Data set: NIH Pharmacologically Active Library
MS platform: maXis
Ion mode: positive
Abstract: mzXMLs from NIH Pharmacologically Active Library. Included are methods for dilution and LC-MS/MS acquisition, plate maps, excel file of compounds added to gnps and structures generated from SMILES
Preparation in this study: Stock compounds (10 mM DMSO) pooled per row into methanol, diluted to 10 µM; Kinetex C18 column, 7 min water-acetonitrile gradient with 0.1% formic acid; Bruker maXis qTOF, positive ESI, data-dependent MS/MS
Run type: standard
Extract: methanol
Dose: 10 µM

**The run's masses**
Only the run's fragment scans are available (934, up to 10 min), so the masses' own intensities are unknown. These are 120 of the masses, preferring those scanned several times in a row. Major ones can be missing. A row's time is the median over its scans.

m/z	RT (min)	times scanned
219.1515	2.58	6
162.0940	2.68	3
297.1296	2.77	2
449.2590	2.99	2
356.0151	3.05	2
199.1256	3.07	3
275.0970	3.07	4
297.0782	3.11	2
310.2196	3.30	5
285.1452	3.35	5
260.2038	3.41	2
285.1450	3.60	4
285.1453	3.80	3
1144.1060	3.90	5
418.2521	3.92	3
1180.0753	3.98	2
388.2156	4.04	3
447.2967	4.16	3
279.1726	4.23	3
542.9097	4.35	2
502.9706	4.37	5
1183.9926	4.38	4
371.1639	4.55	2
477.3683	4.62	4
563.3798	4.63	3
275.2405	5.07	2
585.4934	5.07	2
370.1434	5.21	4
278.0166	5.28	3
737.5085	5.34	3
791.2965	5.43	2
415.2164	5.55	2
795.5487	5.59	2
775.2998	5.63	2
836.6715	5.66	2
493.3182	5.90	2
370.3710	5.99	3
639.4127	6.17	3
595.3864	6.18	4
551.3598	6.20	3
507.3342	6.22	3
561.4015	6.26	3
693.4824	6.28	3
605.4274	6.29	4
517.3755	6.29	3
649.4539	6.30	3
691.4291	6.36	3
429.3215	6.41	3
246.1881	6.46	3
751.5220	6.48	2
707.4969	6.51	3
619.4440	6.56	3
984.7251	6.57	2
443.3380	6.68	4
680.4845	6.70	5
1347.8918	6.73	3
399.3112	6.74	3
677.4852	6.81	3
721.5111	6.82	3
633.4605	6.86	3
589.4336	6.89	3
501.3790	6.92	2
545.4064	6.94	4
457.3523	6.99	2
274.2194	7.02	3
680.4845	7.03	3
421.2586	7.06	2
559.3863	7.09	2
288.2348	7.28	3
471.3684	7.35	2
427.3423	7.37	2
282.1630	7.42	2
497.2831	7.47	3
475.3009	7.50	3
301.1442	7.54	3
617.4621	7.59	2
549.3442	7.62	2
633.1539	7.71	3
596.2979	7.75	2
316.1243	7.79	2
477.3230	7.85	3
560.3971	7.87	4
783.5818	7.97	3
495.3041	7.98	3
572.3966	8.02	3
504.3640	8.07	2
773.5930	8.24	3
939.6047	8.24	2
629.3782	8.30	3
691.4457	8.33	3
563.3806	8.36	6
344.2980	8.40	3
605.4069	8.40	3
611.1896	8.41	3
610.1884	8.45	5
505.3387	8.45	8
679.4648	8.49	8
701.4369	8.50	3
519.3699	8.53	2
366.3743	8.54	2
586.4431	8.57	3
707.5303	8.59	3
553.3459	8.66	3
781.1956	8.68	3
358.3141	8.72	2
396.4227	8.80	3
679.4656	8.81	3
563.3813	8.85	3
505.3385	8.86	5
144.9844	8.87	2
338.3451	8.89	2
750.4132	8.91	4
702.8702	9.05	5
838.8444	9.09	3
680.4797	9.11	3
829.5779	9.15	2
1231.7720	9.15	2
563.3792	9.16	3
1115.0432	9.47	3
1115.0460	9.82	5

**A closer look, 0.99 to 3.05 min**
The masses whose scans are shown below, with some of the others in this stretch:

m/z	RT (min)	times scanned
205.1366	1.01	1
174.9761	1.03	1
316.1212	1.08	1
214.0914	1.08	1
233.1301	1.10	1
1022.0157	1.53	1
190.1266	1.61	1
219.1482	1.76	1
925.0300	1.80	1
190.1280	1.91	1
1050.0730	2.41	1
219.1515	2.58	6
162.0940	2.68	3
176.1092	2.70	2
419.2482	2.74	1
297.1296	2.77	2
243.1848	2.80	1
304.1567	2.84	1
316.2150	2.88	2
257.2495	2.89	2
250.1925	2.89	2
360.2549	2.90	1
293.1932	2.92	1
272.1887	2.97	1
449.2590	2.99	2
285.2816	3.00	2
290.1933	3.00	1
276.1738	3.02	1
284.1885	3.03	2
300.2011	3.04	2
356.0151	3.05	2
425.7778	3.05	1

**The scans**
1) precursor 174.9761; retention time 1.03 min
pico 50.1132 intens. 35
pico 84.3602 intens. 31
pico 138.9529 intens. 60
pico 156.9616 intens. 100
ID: Reads as inorganic or metal-containing ion. (p = 0.80)

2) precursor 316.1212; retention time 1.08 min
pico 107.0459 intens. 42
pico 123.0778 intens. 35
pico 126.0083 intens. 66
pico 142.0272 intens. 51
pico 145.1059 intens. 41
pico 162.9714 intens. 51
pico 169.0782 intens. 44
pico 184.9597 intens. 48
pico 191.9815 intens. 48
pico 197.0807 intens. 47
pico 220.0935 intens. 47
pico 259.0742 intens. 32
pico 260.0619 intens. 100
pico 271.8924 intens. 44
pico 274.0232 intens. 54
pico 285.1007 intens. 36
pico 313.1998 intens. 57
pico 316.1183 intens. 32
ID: Ion formula C17H19ClN3O+; adduct and structure open. Much of the strong signal is not assigned to this ion.

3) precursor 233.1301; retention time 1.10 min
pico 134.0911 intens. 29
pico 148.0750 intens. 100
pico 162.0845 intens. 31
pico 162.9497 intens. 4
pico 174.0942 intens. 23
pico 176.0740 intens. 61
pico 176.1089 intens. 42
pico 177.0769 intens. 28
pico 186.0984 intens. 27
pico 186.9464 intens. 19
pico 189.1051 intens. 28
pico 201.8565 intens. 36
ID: Tentative composition C13H17N2O2+. This scan alone may not settle the call. Much of the strong signal is not assigned to this ion.

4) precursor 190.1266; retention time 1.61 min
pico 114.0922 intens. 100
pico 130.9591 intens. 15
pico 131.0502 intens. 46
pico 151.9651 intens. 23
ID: Tentative composition C9H20NOS+. (p = 0.89).
Ranked candidates for C9H20NOS [M]+: Butyrylthiocholine, CCCC(=O)SCC[N+](C)(C)C 0.25; not listed 0.75
Peak formulas, by exact mass: 114.0922 = C6H12NO+ (loss of C3H8S)

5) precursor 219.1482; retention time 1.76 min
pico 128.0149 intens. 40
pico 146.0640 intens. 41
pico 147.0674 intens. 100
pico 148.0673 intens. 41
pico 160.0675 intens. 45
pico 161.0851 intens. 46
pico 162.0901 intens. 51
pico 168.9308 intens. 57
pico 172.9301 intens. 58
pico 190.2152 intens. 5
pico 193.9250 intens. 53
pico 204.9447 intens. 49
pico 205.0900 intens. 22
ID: [M+H]+ of C13H18N2O; a weak lead is Eseroline, CN1CCC2(C)c3cc(O)ccc3N(C)C12 or something close to it. Much of the strong signal is not assigned to this ion.

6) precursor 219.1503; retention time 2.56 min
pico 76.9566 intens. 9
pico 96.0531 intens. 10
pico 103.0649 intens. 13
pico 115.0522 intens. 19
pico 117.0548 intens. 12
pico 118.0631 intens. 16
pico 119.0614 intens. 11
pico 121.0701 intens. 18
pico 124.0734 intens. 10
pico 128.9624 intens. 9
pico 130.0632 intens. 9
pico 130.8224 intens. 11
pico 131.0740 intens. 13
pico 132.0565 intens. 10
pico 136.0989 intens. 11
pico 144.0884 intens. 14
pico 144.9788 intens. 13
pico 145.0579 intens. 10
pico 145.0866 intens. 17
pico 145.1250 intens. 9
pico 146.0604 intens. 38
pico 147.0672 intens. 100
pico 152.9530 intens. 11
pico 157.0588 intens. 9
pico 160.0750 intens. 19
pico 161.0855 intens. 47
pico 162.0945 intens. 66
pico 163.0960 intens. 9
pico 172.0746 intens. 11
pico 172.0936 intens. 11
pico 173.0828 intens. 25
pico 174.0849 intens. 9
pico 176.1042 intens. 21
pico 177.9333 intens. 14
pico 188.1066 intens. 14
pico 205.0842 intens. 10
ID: Tentatively Eseroline, CN1CCC2(C)c3cc(O)ccc3N(C)C12 (C13H18N2O, [M+H]+). (p = 0.62).
Ranked candidates for C13H18N2O [M+H]+: Eseroline, CN1CCC2(C)c3cc(O)ccc3N(C)C12 0.62; 3,4,8b-trimethyl-2,3a-dihydro-1H-pyrrolo[2,3-b]indol-6-ol, CN1CCC2(C)c3ccc(O)cc3N(C)C12 0.05; COC12CCN(C)C1N(C)c1ccccc12 0.03; not listed 0.30
Peak formulas, by exact mass: 115.0522 = C9H7+; 118.0631 = C8H8N+; 119.0614 = C7H7N2+; 130.0632 = C9H8N+ (loss of C4H11NO); 146.0604 = C9H8NO+ (loss of C4H11N); 160.0750 = C10H10NO+ (loss of C3H9N); 188.1066 = C12H14NO+ (loss of CH5N)

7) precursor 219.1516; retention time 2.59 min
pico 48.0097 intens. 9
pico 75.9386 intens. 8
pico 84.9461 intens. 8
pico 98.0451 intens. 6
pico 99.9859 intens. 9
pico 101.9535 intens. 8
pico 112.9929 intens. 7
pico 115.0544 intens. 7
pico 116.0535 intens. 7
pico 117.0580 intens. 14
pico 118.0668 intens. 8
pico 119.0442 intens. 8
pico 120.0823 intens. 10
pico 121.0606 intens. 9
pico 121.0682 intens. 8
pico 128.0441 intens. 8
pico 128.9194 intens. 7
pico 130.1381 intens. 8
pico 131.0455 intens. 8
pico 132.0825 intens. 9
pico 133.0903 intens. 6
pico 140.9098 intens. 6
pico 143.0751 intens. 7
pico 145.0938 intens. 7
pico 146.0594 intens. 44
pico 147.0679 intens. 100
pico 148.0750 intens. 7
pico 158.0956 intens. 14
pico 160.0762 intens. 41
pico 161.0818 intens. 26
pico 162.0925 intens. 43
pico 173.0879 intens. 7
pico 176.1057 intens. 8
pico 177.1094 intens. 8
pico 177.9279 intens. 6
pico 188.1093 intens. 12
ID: Eseroline, CN1CCC2(C)c3cc(O)ccc3N(C)C12 or a close isomer (C13H18N2O, [M+H]+). (p = 0.91).
Ranked candidates for C13H18N2O [M+H]+: Eseroline, CN1CCC2(C)c3cc(O)ccc3N(C)C12 0.41; not listed 0.59
Peak formulas, by exact mass: 115.0544 = C9H7+; 120.0823 = C8H10N+ (loss of C5H9NO); 146.0594 = C9H8NO+ (loss of C4H11N); 148.0750 = C9H10NO+ (loss of C4H9N); 158.0956 = C11H12N+ (loss of C2H7NO); 160.0762 = C10H10NO+ (loss of C3H9N); 162.0925 = C10H12NO+ (loss of C3H7N); 176.1057 = C11H14NO+ (loss of C2H5N)

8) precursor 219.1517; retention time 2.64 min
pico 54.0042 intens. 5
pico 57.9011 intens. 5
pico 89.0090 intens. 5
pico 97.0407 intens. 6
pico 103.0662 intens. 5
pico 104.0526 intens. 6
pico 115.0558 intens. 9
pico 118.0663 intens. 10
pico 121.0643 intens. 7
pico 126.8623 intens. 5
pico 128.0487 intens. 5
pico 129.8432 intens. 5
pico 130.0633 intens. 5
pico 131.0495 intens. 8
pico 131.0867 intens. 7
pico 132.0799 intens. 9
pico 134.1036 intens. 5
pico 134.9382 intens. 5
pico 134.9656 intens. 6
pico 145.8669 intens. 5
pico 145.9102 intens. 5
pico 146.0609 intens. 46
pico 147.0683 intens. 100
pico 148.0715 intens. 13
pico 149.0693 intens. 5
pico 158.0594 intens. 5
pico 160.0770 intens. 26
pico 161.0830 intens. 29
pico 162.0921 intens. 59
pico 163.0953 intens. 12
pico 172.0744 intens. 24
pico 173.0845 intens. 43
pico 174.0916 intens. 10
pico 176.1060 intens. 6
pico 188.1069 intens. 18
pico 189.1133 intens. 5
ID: Eseroline, CN1CCC2(C)c3cc(O)ccc3N(C)C12 or a close isomer (C13H18N2O, [M+H]+). (p = 0.91).
Ranked candidates for C13H18N2O [M+H]+: Eseroline, CN1CCC2(C)c3cc(O)ccc3N(C)C12 0.41; not listed 0.59
Peak formulas, by exact mass: 97.0407 = C4H5N2O+; 118.0663 = C8H8N+; 121.0643 = C8H9O+ (loss of C5H10N2); 130.0633 = C9H8N+ (loss of C4H11NO); 131.0495 = C9H7O+ (loss of C4H12N2); 131.0867 = C10H11+ (loss of C3H8N2O); 132.0799 = C9H10N+ (loss of C4H9NO); 146.0609 = C9H8NO+ (loss of C4H11N); 149.0693 = C8H9N2O+ (loss of C5H10); 160.0770 = C10H10NO+ (loss of C3H9N); 162.0921 = C10H12NO+ (loss of C3H7N); 174.0916 = C11H12NO+ (loss of C2H7N); 176.1060 = C11H14NO+ (loss of C2H5N); 188.1069 = C12H14NO+ (loss of CH5N)

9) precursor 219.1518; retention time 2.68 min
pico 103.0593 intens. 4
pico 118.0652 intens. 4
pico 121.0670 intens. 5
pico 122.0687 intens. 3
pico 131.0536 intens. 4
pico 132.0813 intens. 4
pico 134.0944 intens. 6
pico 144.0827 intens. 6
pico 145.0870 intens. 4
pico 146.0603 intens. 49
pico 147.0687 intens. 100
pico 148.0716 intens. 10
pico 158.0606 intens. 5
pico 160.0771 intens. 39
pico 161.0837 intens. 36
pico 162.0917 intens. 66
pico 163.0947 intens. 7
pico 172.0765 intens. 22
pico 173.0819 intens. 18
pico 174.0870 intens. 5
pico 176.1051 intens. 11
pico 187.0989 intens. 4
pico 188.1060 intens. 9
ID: Eseroline, CN1CCC2(C)c3cc(O)ccc3N(C)C12 or a close isomer (C13H18N2O, [M+H]+). (p = 0.94). Likely class: Indoles and derivatives.
Ranked candidates for C13H18N2O [M+H]+: Eseroline, CN1CCC2(C)c3cc(O)ccc3N(C)C12 0.42; not listed 0.58
Peak formulas, by exact mass: 118.0652 = C8H8N+; 134.0944 = C9H12N+ (loss of C4H7NO); 146.0603 = C9H8NO+ (loss of C4H11N); 160.0771 = C10H10NO+ (loss of C3H9N); 162.0917 = C10H12NO+ (loss of C3H7N); 176.1051 = C11H14NO+ (loss of C2H5N); 188.1060 = C12H14NO+ (loss of CH5N)

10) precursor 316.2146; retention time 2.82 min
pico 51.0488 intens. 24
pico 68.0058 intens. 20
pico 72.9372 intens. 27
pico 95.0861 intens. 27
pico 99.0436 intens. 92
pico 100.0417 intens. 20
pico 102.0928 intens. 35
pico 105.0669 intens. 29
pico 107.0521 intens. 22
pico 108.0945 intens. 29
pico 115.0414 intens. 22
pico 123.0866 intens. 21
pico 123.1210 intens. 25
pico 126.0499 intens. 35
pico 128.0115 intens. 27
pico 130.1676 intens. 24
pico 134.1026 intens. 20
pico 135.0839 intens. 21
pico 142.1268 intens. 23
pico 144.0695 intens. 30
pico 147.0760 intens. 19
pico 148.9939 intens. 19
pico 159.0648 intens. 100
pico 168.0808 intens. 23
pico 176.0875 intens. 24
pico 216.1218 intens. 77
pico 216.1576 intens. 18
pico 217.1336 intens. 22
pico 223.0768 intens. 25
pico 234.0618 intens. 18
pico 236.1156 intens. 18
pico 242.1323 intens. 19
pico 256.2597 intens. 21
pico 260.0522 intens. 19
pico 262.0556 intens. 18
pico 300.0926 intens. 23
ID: Tentative composition C16H30NO5+. This scan alone may not settle the call. Much of the strong signal is not assigned to this ion.

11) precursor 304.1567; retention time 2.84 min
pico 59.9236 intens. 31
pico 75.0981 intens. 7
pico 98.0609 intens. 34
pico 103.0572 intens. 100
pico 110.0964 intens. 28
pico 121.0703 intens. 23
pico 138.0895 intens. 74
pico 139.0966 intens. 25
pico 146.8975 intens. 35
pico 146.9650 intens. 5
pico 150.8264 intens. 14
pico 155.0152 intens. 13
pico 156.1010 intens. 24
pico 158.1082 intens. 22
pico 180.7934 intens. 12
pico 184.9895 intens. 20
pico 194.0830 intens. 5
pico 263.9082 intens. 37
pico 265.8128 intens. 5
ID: C17H22NO4+; most likely C17H21NO4 as [M+H]+. No structure assigned. Much of the strong signal is not assigned to this ion.

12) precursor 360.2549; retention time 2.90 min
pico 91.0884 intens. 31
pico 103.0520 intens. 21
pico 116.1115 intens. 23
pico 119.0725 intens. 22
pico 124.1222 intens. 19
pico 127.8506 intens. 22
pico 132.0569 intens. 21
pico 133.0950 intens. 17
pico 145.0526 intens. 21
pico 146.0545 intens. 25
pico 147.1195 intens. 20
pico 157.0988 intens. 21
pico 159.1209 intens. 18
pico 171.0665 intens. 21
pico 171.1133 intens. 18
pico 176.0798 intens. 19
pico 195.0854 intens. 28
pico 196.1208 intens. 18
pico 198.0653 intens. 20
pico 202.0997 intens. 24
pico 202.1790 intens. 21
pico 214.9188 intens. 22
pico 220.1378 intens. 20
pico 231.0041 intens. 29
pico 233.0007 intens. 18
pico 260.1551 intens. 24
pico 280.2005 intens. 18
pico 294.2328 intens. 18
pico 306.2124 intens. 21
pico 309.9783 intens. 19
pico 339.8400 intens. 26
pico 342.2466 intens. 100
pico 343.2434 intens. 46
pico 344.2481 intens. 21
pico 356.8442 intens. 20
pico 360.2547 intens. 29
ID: Ion formula C22H34NO3+; adduct and structure open. This scan alone may not settle the call. Much of the strong signal is not assigned to this ion.

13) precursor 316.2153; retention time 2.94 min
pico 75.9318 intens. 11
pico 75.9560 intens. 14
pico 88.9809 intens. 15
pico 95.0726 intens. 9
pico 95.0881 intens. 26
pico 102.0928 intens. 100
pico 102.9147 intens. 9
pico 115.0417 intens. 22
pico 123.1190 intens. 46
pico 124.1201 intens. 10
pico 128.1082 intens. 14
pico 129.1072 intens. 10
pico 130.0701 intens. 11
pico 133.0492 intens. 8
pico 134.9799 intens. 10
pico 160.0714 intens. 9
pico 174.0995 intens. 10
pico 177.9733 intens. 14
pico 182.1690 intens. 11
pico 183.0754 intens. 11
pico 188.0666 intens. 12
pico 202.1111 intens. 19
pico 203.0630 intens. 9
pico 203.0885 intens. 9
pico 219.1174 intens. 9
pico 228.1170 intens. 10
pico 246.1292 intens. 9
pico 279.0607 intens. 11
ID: Tentative composition C16H30NO5+. This scan alone may not settle the call. Much of the strong signal is not assigned to this ion.

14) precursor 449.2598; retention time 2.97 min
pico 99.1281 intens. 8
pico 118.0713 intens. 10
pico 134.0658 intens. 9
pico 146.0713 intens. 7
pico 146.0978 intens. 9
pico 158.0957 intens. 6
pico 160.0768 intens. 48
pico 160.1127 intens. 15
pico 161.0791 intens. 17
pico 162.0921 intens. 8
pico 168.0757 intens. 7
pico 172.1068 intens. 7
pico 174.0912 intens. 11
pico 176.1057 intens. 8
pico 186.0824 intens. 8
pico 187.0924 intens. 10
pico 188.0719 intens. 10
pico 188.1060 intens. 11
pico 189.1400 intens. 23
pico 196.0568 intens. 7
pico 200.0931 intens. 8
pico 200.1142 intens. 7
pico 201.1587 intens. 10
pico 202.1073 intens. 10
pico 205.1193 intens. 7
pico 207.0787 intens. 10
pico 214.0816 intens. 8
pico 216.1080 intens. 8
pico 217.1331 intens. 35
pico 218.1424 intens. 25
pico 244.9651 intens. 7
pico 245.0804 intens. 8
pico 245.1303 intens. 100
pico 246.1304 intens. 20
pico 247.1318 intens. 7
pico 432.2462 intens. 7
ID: Tentative composition C22H34N5O5+. The selected precursor is its M+1 isotope peak. (p = 0.65)

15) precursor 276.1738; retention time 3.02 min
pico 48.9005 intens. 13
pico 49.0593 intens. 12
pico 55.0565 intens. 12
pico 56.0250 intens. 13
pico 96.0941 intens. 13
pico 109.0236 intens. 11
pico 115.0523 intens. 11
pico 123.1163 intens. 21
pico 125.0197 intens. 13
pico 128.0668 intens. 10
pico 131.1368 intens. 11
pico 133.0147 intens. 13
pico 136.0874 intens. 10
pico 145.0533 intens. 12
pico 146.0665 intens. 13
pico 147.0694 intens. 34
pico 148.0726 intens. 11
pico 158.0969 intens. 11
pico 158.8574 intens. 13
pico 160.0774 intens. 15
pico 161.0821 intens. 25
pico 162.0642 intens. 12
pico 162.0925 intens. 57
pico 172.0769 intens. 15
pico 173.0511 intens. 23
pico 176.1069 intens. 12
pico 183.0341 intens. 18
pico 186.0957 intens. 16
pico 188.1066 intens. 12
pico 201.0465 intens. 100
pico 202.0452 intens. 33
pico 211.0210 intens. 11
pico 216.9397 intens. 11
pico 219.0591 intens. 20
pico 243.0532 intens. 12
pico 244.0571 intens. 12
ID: Tentative composition C15H22N3O2+. This scan alone may not settle the call. Much of the strong signal is not assigned to this ion.

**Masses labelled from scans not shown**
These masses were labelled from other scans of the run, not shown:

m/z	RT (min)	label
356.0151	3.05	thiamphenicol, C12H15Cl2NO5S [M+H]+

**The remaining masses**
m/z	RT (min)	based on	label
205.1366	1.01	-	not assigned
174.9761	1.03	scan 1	probably an inorganic or metal-containing ion
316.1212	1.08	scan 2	probably C17H19ClN3O+ (the spectrum may be mixed)
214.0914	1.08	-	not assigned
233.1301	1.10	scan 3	tentatively C13H17N2O2+ (the spectrum may be mixed)
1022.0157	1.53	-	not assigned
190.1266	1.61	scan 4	tentatively C9H20NOS+
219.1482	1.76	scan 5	tentatively Eseroline or an isomer, C13H18N2O [M+H]+ (the spectrum may be mixed)
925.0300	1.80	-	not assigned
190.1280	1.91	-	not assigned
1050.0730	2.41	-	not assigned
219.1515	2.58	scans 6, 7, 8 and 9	Eseroline or an isomer, C13H18N2O [M+H]+
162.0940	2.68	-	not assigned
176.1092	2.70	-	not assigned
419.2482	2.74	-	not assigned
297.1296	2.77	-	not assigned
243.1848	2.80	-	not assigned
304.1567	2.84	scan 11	probably C17H21NO4 [M+H]+ (the spectrum may be mixed)
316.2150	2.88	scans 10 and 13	tentatively C16H30NO5+ (the spectrum may be mixed)
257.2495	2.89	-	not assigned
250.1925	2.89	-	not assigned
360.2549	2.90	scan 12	probably C22H34NO3+ (the spectrum may be mixed)
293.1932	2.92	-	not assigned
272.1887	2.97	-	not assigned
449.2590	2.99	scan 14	perhaps an isotope peak of C22H34N5O5+
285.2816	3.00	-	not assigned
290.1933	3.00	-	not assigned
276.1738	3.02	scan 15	tentatively C15H22N3O2+ (the spectrum may be mixed)
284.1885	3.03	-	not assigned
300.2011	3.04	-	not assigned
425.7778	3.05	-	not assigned